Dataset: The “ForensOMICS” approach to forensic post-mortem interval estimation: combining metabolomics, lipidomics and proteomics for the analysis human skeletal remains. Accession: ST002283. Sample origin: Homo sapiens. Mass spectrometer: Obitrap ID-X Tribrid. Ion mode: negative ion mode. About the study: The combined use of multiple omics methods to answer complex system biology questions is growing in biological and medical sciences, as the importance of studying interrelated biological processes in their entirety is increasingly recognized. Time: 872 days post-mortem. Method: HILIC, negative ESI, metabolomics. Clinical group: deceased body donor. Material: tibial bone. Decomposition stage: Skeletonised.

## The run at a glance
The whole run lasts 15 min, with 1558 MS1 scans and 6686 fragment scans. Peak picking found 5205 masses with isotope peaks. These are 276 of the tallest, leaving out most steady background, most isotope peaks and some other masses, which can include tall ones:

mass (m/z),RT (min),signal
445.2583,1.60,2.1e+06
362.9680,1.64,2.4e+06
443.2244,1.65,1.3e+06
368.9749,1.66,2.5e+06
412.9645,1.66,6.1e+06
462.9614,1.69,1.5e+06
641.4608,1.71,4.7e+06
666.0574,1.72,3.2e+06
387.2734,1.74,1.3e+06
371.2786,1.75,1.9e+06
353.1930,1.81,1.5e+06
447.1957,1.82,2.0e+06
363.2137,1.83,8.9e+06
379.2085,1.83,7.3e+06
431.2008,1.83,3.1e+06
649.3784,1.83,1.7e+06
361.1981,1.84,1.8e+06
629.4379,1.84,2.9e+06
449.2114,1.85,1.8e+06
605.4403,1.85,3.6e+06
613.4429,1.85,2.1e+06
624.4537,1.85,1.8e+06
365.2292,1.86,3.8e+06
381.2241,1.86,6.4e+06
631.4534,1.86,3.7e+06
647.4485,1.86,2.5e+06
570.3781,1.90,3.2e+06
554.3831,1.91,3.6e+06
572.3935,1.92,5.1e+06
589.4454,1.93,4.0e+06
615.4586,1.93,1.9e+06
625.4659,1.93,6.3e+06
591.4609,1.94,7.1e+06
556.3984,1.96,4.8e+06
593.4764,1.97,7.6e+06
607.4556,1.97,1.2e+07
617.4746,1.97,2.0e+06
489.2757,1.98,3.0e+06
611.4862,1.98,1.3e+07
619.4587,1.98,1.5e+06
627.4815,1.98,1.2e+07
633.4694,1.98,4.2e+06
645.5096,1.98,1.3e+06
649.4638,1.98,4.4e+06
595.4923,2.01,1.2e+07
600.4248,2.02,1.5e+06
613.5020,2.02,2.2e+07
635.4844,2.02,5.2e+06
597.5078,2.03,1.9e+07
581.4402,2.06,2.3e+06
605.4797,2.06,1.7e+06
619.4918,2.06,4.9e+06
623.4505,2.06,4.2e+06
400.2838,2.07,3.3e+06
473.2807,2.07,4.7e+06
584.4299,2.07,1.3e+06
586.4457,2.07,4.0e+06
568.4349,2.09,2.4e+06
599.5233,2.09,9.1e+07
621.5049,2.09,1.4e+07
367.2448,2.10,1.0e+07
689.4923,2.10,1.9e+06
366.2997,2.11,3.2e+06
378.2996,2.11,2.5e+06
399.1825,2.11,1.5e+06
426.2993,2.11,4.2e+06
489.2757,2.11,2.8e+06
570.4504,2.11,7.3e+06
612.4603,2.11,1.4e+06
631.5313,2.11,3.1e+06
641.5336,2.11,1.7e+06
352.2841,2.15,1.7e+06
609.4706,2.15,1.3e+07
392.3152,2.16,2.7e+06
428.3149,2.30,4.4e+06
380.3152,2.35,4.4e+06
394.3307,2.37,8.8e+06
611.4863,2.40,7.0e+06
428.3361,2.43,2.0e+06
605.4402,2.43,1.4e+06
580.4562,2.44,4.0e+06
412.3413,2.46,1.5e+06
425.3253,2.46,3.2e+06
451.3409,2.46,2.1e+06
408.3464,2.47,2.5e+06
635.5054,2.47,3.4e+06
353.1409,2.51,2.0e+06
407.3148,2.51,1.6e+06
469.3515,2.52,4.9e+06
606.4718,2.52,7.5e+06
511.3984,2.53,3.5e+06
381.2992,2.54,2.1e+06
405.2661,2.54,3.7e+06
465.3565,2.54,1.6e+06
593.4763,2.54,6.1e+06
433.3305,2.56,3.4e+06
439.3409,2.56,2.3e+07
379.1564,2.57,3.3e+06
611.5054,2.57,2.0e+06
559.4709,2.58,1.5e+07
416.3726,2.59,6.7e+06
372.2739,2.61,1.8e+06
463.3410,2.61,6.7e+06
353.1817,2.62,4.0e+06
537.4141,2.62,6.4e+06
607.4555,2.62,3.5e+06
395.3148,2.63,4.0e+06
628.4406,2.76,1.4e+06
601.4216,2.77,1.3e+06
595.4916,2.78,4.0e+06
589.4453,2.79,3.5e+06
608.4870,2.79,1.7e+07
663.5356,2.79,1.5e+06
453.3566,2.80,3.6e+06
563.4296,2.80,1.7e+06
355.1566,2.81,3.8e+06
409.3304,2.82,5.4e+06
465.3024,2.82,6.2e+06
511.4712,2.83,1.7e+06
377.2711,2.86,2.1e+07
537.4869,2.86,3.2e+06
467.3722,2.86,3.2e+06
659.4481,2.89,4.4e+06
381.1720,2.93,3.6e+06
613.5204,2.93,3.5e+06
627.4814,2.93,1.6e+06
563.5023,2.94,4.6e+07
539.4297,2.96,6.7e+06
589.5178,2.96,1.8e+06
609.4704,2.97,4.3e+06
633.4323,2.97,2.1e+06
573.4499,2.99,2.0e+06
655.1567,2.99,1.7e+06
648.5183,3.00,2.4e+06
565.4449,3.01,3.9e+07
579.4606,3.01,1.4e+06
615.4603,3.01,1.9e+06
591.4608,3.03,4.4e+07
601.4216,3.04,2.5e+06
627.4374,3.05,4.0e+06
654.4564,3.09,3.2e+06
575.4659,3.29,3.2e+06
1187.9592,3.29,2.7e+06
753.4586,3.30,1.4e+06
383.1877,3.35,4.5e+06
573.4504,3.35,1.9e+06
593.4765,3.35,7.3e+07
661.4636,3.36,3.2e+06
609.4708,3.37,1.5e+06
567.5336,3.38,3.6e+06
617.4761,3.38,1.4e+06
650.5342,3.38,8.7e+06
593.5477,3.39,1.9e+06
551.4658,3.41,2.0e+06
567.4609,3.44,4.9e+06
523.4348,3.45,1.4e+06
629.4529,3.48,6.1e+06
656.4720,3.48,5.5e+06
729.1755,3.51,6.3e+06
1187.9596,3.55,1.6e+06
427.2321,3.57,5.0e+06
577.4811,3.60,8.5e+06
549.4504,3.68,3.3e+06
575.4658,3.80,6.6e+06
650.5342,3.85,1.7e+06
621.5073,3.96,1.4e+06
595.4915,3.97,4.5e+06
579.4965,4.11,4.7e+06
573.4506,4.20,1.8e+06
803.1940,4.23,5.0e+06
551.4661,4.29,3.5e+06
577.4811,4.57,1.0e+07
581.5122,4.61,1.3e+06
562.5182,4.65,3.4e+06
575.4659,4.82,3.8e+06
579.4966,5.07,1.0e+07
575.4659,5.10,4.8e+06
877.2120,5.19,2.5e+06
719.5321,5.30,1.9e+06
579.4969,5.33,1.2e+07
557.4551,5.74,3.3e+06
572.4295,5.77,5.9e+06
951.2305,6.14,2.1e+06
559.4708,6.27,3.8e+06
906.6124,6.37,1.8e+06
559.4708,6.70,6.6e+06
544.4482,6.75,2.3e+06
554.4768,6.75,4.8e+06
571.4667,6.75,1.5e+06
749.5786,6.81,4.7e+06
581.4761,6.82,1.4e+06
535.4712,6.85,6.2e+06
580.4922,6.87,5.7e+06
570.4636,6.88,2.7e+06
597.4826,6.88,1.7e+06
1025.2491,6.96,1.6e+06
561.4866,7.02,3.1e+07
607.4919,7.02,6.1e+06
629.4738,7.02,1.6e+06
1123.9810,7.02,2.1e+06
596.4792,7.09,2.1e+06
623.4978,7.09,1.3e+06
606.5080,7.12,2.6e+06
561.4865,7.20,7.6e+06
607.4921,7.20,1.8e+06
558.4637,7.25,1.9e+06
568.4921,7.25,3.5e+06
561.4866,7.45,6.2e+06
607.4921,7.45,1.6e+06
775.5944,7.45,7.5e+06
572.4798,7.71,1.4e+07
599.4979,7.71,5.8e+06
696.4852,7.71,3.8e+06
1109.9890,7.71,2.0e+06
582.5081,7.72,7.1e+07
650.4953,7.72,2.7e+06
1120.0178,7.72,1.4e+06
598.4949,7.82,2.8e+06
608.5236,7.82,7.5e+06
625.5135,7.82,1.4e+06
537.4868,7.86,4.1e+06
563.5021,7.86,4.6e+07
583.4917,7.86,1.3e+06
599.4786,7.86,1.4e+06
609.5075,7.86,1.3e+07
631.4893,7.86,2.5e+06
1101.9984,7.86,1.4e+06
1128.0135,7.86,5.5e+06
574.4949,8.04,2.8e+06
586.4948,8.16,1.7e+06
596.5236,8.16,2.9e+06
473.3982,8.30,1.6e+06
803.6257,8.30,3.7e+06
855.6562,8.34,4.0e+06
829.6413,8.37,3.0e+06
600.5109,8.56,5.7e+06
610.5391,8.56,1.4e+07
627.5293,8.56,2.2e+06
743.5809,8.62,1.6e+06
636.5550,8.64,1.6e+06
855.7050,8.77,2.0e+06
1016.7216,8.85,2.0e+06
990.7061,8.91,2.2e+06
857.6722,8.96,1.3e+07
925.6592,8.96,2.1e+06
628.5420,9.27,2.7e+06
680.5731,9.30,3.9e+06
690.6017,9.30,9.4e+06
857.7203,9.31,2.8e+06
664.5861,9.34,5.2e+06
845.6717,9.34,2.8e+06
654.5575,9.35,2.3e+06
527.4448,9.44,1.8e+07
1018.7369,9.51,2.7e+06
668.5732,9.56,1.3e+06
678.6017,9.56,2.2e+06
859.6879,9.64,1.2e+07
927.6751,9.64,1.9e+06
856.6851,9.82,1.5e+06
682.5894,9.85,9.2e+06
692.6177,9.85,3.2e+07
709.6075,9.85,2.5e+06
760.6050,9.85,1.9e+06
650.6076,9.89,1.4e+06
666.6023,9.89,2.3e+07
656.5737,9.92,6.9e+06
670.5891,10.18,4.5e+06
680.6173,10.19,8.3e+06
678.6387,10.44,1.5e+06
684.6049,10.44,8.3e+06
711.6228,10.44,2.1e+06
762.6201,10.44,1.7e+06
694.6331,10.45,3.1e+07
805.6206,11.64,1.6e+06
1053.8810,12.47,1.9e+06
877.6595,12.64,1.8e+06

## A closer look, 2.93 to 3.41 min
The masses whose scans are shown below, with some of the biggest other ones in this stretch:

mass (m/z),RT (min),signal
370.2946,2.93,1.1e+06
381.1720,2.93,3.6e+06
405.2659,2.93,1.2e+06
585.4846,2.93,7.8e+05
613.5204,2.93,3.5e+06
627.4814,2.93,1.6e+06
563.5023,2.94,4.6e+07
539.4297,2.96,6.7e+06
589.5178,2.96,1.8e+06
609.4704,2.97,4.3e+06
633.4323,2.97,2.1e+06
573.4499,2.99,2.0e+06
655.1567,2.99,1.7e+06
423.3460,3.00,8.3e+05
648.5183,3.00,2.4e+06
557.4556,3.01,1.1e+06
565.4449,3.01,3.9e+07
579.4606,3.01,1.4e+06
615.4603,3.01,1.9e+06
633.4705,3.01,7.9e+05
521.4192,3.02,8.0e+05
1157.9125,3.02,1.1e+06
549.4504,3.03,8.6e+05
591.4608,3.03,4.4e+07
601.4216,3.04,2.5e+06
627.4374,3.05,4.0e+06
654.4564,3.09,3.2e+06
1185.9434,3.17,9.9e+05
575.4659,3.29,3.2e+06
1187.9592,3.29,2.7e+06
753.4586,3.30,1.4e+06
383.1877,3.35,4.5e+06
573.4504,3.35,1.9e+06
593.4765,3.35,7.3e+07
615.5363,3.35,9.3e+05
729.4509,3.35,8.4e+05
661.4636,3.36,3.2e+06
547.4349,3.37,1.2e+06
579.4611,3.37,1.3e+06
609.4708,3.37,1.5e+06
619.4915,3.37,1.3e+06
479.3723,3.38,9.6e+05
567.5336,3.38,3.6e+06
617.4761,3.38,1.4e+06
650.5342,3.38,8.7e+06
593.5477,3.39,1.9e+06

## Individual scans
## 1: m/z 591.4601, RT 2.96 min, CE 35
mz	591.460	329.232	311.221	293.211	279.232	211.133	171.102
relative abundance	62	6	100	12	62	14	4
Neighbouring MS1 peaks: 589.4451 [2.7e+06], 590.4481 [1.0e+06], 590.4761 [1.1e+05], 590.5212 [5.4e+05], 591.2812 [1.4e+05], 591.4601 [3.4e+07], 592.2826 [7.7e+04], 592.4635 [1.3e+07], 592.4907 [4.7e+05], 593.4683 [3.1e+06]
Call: Ion formula C36H63O6-; adduct and structure open. Confidence 1.00. Class: Fatty Acyls.
Peak formulas, by exact mass:
- 591.460: C36H63O6- precursor
- 329.232: C18H33O5-
- 311.221: C18H31O4-
- 293.211: C18H29O3-
- 279.232: C18H31O2-
- 211.133: C12H19O3-
- 171.102: C9H15O3-

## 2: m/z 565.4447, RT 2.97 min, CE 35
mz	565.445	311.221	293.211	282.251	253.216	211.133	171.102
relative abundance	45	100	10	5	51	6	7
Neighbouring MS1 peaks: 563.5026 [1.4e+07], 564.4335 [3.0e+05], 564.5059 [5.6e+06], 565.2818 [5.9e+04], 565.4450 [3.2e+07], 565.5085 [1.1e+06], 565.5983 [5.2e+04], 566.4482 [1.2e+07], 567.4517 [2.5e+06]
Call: Ion formula C34H61O6-; adduct and structure open. Confidence 0.98. Class: Fatty Acyls.
Peak formulas, by exact mass:
- 565.445: C34H61O6- precursor
- 311.221: C18H31O4-
- 293.211: C18H29O3-
- 253.216: C16H29O2-
- 211.133: C12H19O3-
- 171.102: C9H15O3-

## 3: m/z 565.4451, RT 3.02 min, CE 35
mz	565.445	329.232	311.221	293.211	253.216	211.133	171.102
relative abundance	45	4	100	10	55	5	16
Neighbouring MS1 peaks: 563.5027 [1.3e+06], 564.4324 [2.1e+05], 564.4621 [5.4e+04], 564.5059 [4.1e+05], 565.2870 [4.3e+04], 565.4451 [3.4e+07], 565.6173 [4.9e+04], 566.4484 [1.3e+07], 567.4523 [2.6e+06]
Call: Ion formula C34H61O6-; adduct and structure open. Confidence 0.98. Class: Fatty Acyls.
Peak formulas, by exact mass:
- 565.445: C34H61O6- precursor
- 329.232: C18H33O5-
- 311.221: C18H31O4-
- 293.211: C18H29O3-
- 253.216: C16H29O2-
- 211.133: C12H19O3-
- 171.102: C9H15O3-

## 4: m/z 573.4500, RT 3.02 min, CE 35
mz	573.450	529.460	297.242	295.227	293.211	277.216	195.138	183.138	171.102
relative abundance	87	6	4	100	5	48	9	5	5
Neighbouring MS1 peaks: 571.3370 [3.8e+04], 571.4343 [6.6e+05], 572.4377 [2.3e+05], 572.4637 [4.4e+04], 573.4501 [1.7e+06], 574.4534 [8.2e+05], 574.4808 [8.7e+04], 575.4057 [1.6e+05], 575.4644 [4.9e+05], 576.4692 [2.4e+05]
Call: Elutes with scan 1, and together they fit one molecule, C36H64O6, as [M-H]- there and [M-H-H2O]- here. The ion is then C36H61O5-.
Peak formulas, by exact mass:
- 573.450: C36H61O5- precursor
- 529.460: C35H61O3-
- 297.242: C18H33O3-
- 295.227: C18H31O3-
- 293.211: C18H29O3-
- 277.216: C18H29O2-
- 195.138: C12H19O2-
- 183.138: C11H19O2-
- 171.102: C9H15O3-

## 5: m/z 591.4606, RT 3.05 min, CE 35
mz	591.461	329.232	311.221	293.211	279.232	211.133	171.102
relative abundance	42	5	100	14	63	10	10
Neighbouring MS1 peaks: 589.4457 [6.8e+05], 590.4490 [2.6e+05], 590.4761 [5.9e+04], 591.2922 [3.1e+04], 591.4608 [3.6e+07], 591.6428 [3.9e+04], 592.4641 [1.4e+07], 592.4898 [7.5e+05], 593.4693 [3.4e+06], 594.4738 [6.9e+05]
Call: Ion formula C36H63O6-; adduct and structure open. Confidence 1.00. Class: Fatty Acyls.
Peak formulas, by exact mass:
- 591.461: C36H63O6- precursor
- 329.232: C18H33O5-
- 311.221: C18H31O4-
- 293.211: C18H29O3-
- 279.232: C18H31O2-
- 211.133: C12H19O3-
- 171.102: C9H15O3-

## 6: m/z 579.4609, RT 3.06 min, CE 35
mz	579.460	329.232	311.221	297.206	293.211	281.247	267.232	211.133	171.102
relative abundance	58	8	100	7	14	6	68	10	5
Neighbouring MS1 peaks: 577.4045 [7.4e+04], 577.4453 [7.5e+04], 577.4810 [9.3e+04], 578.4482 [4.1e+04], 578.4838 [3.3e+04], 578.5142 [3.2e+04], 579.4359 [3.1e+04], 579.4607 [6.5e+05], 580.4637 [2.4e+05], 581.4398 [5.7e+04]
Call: Ion formula C35H63O6-; adduct and structure open. Confidence 0.99. Class: Fatty Acyls.
Peak formulas, by exact mass:
- 579.460: C35H63O6- precursor
- 329.232: C18H33O5-
- 311.221: C18H31O4-
- 297.206: C17H29O4-
- 293.211: C18H29O3-
- 281.247: C18H33O2-
- 267.232: C17H31O2-
- 211.133: C12H19O3-
- 171.102: C9H15O3-

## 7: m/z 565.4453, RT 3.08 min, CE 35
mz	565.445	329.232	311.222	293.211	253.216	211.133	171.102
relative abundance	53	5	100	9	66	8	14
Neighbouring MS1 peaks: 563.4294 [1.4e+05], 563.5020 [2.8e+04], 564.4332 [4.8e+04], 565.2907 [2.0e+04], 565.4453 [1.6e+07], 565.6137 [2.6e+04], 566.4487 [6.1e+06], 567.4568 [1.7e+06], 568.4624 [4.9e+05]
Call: Ion formula C34H61O6-; adduct and structure open. Confidence 0.98. Class: Fatty Acyls.
Peak formulas, by exact mass:
- 565.445: C34H61O6- precursor
- 329.232: C18H33O5-
- 311.222: C18H31O4-
- 293.211: C18H29O3-
- 253.216: C16H29O2-
- 211.133: C12H19O3-
- 171.102: C9H15O3-

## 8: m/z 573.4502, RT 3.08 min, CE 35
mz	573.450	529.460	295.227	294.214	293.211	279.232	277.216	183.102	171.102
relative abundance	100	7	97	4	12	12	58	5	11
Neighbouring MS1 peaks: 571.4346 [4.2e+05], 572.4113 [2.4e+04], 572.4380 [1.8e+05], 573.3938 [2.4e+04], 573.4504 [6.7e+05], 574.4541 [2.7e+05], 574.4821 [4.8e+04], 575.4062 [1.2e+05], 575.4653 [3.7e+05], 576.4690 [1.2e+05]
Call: Appears at about the same time as scan 1, and together they fit one molecule, C36H64O6, as [M-H]- there and [M-H-H2O]- here. The ion is then C36H61O5-.
Peak formulas, by exact mass:
- 573.450: C36H61O5- precursor
- 529.460: C35H61O3-
- 295.227: C18H31O3-
- 293.211: C18H29O3-
- 279.232: C18H31O2-
- 277.216: C18H29O2-
- 183.102: C10H15O3-
- 171.102: C9H15O3-

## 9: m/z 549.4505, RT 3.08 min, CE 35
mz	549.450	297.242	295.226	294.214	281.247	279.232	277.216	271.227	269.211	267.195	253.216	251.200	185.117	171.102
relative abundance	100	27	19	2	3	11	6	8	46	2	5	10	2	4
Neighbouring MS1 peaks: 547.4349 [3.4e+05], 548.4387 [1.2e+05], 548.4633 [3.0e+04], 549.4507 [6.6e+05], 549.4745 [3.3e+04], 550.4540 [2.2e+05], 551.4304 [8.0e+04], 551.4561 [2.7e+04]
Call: Ion formula C34H61O5-; adduct and structure open. Confidence 0.99.
Peak formulas, by exact mass:
- 549.450: C34H61O5- precursor
- 297.242: C18H33O3-
- 295.226: C18H31O3-
- 281.247: C18H33O2-
- 279.232: C18H31O2-
- 277.216: C18H29O2-
- 271.227: C16H31O3-
- 269.211: C16H29O3-
- 267.195: C16H27O3-
- 253.216: C16H29O2-
- 251.200: C16H27O2-
- 185.117: C10H17O3-
- 171.102: C9H15O3-

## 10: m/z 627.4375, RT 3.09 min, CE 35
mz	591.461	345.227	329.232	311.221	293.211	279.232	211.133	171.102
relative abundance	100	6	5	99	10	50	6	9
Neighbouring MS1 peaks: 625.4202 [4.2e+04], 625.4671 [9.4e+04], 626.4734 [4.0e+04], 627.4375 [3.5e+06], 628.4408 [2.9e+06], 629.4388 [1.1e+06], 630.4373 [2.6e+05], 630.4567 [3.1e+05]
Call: Appears at about the same time as scan 1, and together they fit one molecule, C36H64O6, as [M-H]- there and [M+Cl]- here. The ion is then C36H64ClO6-.
Peak formulas, by exact mass:
- 591.461: C36H63O6-
- 345.227: C18H33O6-
- 329.232: C18H33O5-
- 311.221: C18H31O4-
- 293.211: C18H29O3-
- 279.232: C18H31O2-
- 211.133: C12H19O3-
- 171.102: C9H15O3-

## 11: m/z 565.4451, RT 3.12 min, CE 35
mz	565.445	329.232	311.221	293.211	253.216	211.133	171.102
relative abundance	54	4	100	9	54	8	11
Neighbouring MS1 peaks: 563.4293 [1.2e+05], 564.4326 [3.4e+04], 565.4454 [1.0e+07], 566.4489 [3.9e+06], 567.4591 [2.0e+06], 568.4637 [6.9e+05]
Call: Ion formula C34H61O6-; adduct and structure open. Confidence 0.98. Class: Fatty Acyls.
Peak formulas, by exact mass:
- 565.445: C34H61O6- precursor
- 329.232: C18H33O5-
- 311.221: C18H31O4-
- 293.211: C18H29O3-
- 253.216: C16H29O2-
- 211.133: C12H19O3-
- 171.102: C9H15O3-

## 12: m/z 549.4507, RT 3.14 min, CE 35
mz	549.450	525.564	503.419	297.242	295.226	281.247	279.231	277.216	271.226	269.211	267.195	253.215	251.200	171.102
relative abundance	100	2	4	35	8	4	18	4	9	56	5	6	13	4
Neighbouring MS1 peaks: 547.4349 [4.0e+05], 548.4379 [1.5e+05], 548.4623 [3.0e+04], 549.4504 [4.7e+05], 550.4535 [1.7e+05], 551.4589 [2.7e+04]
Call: Ion formula C34H61O5-; adduct and structure open. Confidence 0.99.
Peak formulas, by exact mass:
- 549.450: C34H61O5- precursor
- 297.242: C18H33O3-
- 295.226: C18H31O3-
- 281.247: C18H33O2-
- 279.231: C18H31O2-
- 277.216: C18H29O2-
- 271.226: C16H31O3-
- 269.211: C16H29O3-
- 267.195: C16H27O3-
- 253.215: C16H29O2-
- 251.200: C16H27O2-
- 171.102: C9H15O3-

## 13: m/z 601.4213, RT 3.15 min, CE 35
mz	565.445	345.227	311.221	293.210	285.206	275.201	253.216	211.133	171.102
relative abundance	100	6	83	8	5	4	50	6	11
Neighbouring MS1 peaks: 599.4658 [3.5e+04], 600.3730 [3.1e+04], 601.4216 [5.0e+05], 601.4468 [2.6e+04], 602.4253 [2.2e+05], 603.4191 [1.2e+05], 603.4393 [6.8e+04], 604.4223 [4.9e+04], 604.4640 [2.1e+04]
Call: Appears at about the same time as scan 2, and together they fit one molecule, C34H62O6, as [M-H]- there and [M+Cl]- here. That would make the ion C34H62ClO6-.
Peak formulas, by exact mass:
- 565.445: C34H61O6-
- 345.227: C18H33O6-
- 311.221: C18H31O4-
- 293.210: C18H29O3-
- 285.206: C16H29O4-
- 275.201: C18H27O2-
- 253.216: C16H29O2-
- 211.133: C12H19O3-
- 171.102: C9H15O3-

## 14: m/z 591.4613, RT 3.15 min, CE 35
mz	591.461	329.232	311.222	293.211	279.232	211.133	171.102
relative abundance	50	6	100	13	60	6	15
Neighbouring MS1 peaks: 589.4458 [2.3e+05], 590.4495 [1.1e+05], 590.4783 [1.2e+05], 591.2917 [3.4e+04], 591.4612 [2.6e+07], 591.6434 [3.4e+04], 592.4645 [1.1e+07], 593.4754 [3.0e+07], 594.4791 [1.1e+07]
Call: Ion formula C36H63O6-; adduct and structure open. Confidence 1.00. Class: Fatty Acyls.
Peak formulas, by exact mass:
- 591.461: C36H63O6- precursor
- 329.232: C18H33O5-
- 311.222: C18H31O4-
- 293.211: C18H29O3-
- 279.232: C18H31O2-
- 211.133: C12H19O3-
- 171.102: C9H15O3-

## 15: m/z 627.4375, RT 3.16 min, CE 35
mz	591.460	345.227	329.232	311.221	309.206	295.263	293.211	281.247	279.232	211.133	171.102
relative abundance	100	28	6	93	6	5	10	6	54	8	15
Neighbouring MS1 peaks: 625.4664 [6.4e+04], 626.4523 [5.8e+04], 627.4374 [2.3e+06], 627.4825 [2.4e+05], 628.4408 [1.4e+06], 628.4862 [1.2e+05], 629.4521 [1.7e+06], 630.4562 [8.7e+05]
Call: This mass peaks at the same time as that of scan 1, and together they fit one molecule, C36H64O6, as [M-H]- there and [M+Cl]- here. So this ion is probably C36H64ClO6-.
Peak formulas, by exact mass:
- 591.460: C36H63O6-
- 345.227: C18H33O6-
- 329.232: C18H33O5-
- 311.221: C18H31O4-
- 309.206: C18H29O4-
- 295.263: C19H35O2-
- 293.211: C18H29O3-
- 281.247: C18H33O2-
- 279.232: C18H31O2-
- 211.133: C12H19O3-
- 171.102: C9H15O3-

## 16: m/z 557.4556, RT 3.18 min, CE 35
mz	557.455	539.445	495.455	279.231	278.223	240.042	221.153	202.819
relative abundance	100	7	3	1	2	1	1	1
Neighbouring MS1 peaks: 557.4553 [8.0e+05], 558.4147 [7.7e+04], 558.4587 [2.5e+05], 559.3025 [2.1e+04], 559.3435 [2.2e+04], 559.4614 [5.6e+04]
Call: Ion formula C36H61O4-; adduct and structure open. Confidence 1.00. Class: Fatty Acyls.
Peak formulas, by exact mass:
- 557.455: C36H61O4- precursor
- 539.445: C36H59O3-
- 495.455: C35H59O-
- 279.231: C18H31O2-
- 221.153: C14H21O2-

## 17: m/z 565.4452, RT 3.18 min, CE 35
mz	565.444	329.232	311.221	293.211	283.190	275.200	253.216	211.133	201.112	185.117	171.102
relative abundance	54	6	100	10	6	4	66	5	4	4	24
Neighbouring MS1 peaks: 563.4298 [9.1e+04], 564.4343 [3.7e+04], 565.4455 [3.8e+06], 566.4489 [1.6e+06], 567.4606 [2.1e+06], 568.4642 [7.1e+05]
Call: Ion formula C34H61O6-; adduct and structure open. Confidence 0.98. Class: Fatty Acyls.
Peak formulas, by exact mass:
- 565.444: C34H61O6- precursor
- 329.232: C18H33O5-
- 311.221: C18H31O4-
- 293.211: C18H29O3-
- 283.190: C16H27O4-
- 275.200: C18H27O2-
- 253.216: C16H29O2-
- 211.133: C12H19O3-
- 201.112: C10H17O4-
- 185.117: C10H17O3-
- 171.102: C9H15O3-

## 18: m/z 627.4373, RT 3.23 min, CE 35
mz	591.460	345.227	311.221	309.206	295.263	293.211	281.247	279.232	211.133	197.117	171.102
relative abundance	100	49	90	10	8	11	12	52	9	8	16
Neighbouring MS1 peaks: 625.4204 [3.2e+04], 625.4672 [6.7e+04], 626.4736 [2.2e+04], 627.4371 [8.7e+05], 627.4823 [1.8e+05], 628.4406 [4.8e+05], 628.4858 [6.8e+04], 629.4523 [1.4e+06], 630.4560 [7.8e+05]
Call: This mass peaks at the same time as that of scan 1, and the two masses fit one molecule, C36H64O6, as [M-H]- there and [M+Cl]- here. That would make the ion C36H64ClO6-.
Peak formulas, by exact mass:
- 591.460: C36H63O6-
- 345.227: C18H33O6-
- 311.221: C18H31O4-
- 309.206: C18H29O4-
- 295.263: C19H35O2-
- 293.211: C18H29O3-
- 281.247: C18H33O2-
- 279.232: C18H31O2-
- 211.133: C12H19O3-
- 197.117: C11H17O3-
- 171.102: C9H15O3-

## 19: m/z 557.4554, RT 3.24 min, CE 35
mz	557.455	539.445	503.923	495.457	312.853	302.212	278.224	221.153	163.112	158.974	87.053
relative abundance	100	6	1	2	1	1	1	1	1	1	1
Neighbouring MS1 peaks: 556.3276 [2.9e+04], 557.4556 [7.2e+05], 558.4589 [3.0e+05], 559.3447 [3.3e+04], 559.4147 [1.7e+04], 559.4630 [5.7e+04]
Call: Best ion formula, uncertain: C36H61O4-. Confidence 0.76. Class: Fatty Acyls.
Peak formulas, by exact mass:
- 557.455: C36H61O4- precursor
- 539.445: C36H59O3-
- 495.457: C35H59O-
- 221.153: C14H21O2-
- 163.112: C11H15O-

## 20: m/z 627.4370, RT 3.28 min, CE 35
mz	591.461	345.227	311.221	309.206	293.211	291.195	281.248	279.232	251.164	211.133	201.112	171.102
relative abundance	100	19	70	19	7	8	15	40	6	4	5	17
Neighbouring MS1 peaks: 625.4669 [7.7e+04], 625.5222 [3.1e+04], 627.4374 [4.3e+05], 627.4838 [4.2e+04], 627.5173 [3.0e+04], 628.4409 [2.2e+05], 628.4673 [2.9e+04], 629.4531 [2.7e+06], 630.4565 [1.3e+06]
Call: This mass peaks at the same time as that of scan 1, and the two masses fit one molecule, C36H64O6, as [M-H]- there and [M+Cl]- here. So this ion is probably C36H64ClO6-.
Peak formulas, by exact mass:
- 591.461: C36H63O6-
- 345.227: C18H33O6-
- 311.221: C18H31O4-
- 309.206: C18H29O4-
- 293.211: C18H29O3-
- 291.195: C18H27O3-
- 281.248: C18H33O2-
- 279.232: C18H31O2-
- 251.164: C15H23O3-
- 211.133: C12H19O3-
- 201.112: C10H17O4-
- 171.102: C9H15O3-

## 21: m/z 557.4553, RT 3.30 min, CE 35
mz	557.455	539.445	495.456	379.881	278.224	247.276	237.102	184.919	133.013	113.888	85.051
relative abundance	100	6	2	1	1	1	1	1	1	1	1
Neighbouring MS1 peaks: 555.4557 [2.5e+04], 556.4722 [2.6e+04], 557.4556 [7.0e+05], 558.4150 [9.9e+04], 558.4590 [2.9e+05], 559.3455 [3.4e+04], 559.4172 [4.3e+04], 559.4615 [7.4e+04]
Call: Tentatively the lipid FA 36:5;O2 (C36H62O4, [M-H]-). A better scan would help confirm this. Confidence 0.66.
Peak formulas, by exact mass:
- 557.455: C36H61O4- precursor
- 539.445: C36H59O3-
- 495.456: C35H59O-

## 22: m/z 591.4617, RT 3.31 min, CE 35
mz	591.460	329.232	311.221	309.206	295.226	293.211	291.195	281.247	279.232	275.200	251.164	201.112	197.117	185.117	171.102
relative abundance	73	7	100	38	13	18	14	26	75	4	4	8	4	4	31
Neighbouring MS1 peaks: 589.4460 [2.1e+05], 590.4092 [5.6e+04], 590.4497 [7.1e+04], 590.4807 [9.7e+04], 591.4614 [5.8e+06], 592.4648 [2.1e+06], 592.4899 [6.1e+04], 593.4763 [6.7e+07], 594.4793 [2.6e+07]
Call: Comes out with scan 20, and together they fit one molecule, C36H64O6, as [M+Cl]- there and [M-H]- here. So this ion is probably C36H63O6-.
Peak formulas, by exact mass:
- 591.460: C36H63O6- precursor
- 311.221: C18H31O4-
- 309.206: C18H29O4-
- 281.247: C18H33O2-
- 279.232: C18H31O2-

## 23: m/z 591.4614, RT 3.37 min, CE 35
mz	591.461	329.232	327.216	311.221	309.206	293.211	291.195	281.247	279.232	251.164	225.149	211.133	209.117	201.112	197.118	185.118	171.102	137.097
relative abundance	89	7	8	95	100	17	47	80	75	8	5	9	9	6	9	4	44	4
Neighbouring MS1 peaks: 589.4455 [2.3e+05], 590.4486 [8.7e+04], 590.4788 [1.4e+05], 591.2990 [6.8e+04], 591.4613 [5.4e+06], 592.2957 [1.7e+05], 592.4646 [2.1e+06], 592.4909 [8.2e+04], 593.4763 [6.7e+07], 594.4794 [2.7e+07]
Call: Comes out with scan 20, and the two masses fit one molecule, C36H64O6, as [M+Cl]- there and [M-H]- here. The ion is then C36H63O6-.
Peak formulas, by exact mass:
- 591.461: C36H63O6- precursor
- 329.232: C18H33O5-
- 327.216: C18H31O5-
- 311.221: C18H31O4-
- 309.206: C18H29O4-
- 293.211: C18H29O3-
- 291.195: C18H27O3-
- 281.247: C18H33O2-
- 279.232: C18H31O2-
- 251.164: C15H23O3-
- 225.149: C13H21O3-
- 211.133: C12H19O3-
- 209.117: C12H17O3-
- 201.112: C10H17O4-
- 197.118: C11H17O3-
- 185.118: C10H17O3-
- 171.102: C9H15O3-
- 137.097: C9H13O-

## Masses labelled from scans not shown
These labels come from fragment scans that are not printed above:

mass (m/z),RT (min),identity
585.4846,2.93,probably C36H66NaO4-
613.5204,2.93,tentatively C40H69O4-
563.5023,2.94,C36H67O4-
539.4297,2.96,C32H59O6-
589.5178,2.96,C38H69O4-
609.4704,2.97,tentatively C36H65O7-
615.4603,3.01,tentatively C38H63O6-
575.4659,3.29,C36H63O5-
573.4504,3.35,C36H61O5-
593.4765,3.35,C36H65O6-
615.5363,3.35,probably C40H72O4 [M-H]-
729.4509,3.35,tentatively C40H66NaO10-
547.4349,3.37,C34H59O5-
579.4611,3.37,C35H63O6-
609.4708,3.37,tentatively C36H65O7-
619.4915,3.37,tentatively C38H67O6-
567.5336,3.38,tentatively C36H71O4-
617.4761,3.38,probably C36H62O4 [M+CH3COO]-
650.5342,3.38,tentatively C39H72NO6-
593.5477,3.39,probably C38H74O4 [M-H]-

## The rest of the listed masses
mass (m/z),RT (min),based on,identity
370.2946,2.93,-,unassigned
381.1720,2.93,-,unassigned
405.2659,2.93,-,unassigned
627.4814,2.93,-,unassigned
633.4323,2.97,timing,probably [M-H+HCOONa]- of the molecule that gives 565.4449 (C34H62O6)
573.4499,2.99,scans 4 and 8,C36H61O5-
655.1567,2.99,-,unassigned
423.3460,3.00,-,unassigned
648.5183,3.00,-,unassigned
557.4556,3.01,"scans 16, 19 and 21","tentatively FA 36:5;O2, C36H62O4 [M-H]-"
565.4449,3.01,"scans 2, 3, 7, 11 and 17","C34H61O6-, which with 601.4216 and 633.4323 fits [M-H]- of C34H62O6"
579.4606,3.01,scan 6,C35H63O6-
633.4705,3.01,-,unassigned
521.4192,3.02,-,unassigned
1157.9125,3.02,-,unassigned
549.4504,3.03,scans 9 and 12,C34H61O5-
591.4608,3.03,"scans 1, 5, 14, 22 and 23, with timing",probably [M-H]- of the molecule that gives 627.4374 (C36H64O6)
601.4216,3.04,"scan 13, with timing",probably [M+Cl]- of the molecule that gives 565.4449 (C34H62O6)
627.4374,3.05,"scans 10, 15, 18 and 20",probably C36H64O6 [M+Cl]-
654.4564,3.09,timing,probably [M+NO3]- of the molecule that gives 627.4374 (C36H64O6)
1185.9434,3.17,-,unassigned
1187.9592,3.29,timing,probably [2M-H]- of the molecule that gives 593.4765 (C36H66O6)
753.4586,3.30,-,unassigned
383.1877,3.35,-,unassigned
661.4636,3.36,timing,probably [M-H+HCOONa]- of the molecule that gives 593.4765 (C36H66O6)
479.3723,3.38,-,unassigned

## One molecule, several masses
- At 3.01 min, 3 masses probably come from one molecule, C34H62O6: 565.4449 [M-H]-, 601.4216 [M+Cl]- and 633.4323 [M-H+HCOONa]-.
- At 3.05 min, 3 masses probably come from one molecule, C36H64O6: 627.4374 [M+Cl]-, 591.4608 [M-H]- and 654.4564 [M+NO3]-.
- At 3.35 min, 3 masses probably come from one molecule, C36H66O6: 593.4765 [M-H]-, 661.4636 [M-H+HCOONa]- and 1187.9592 [2M-H]-.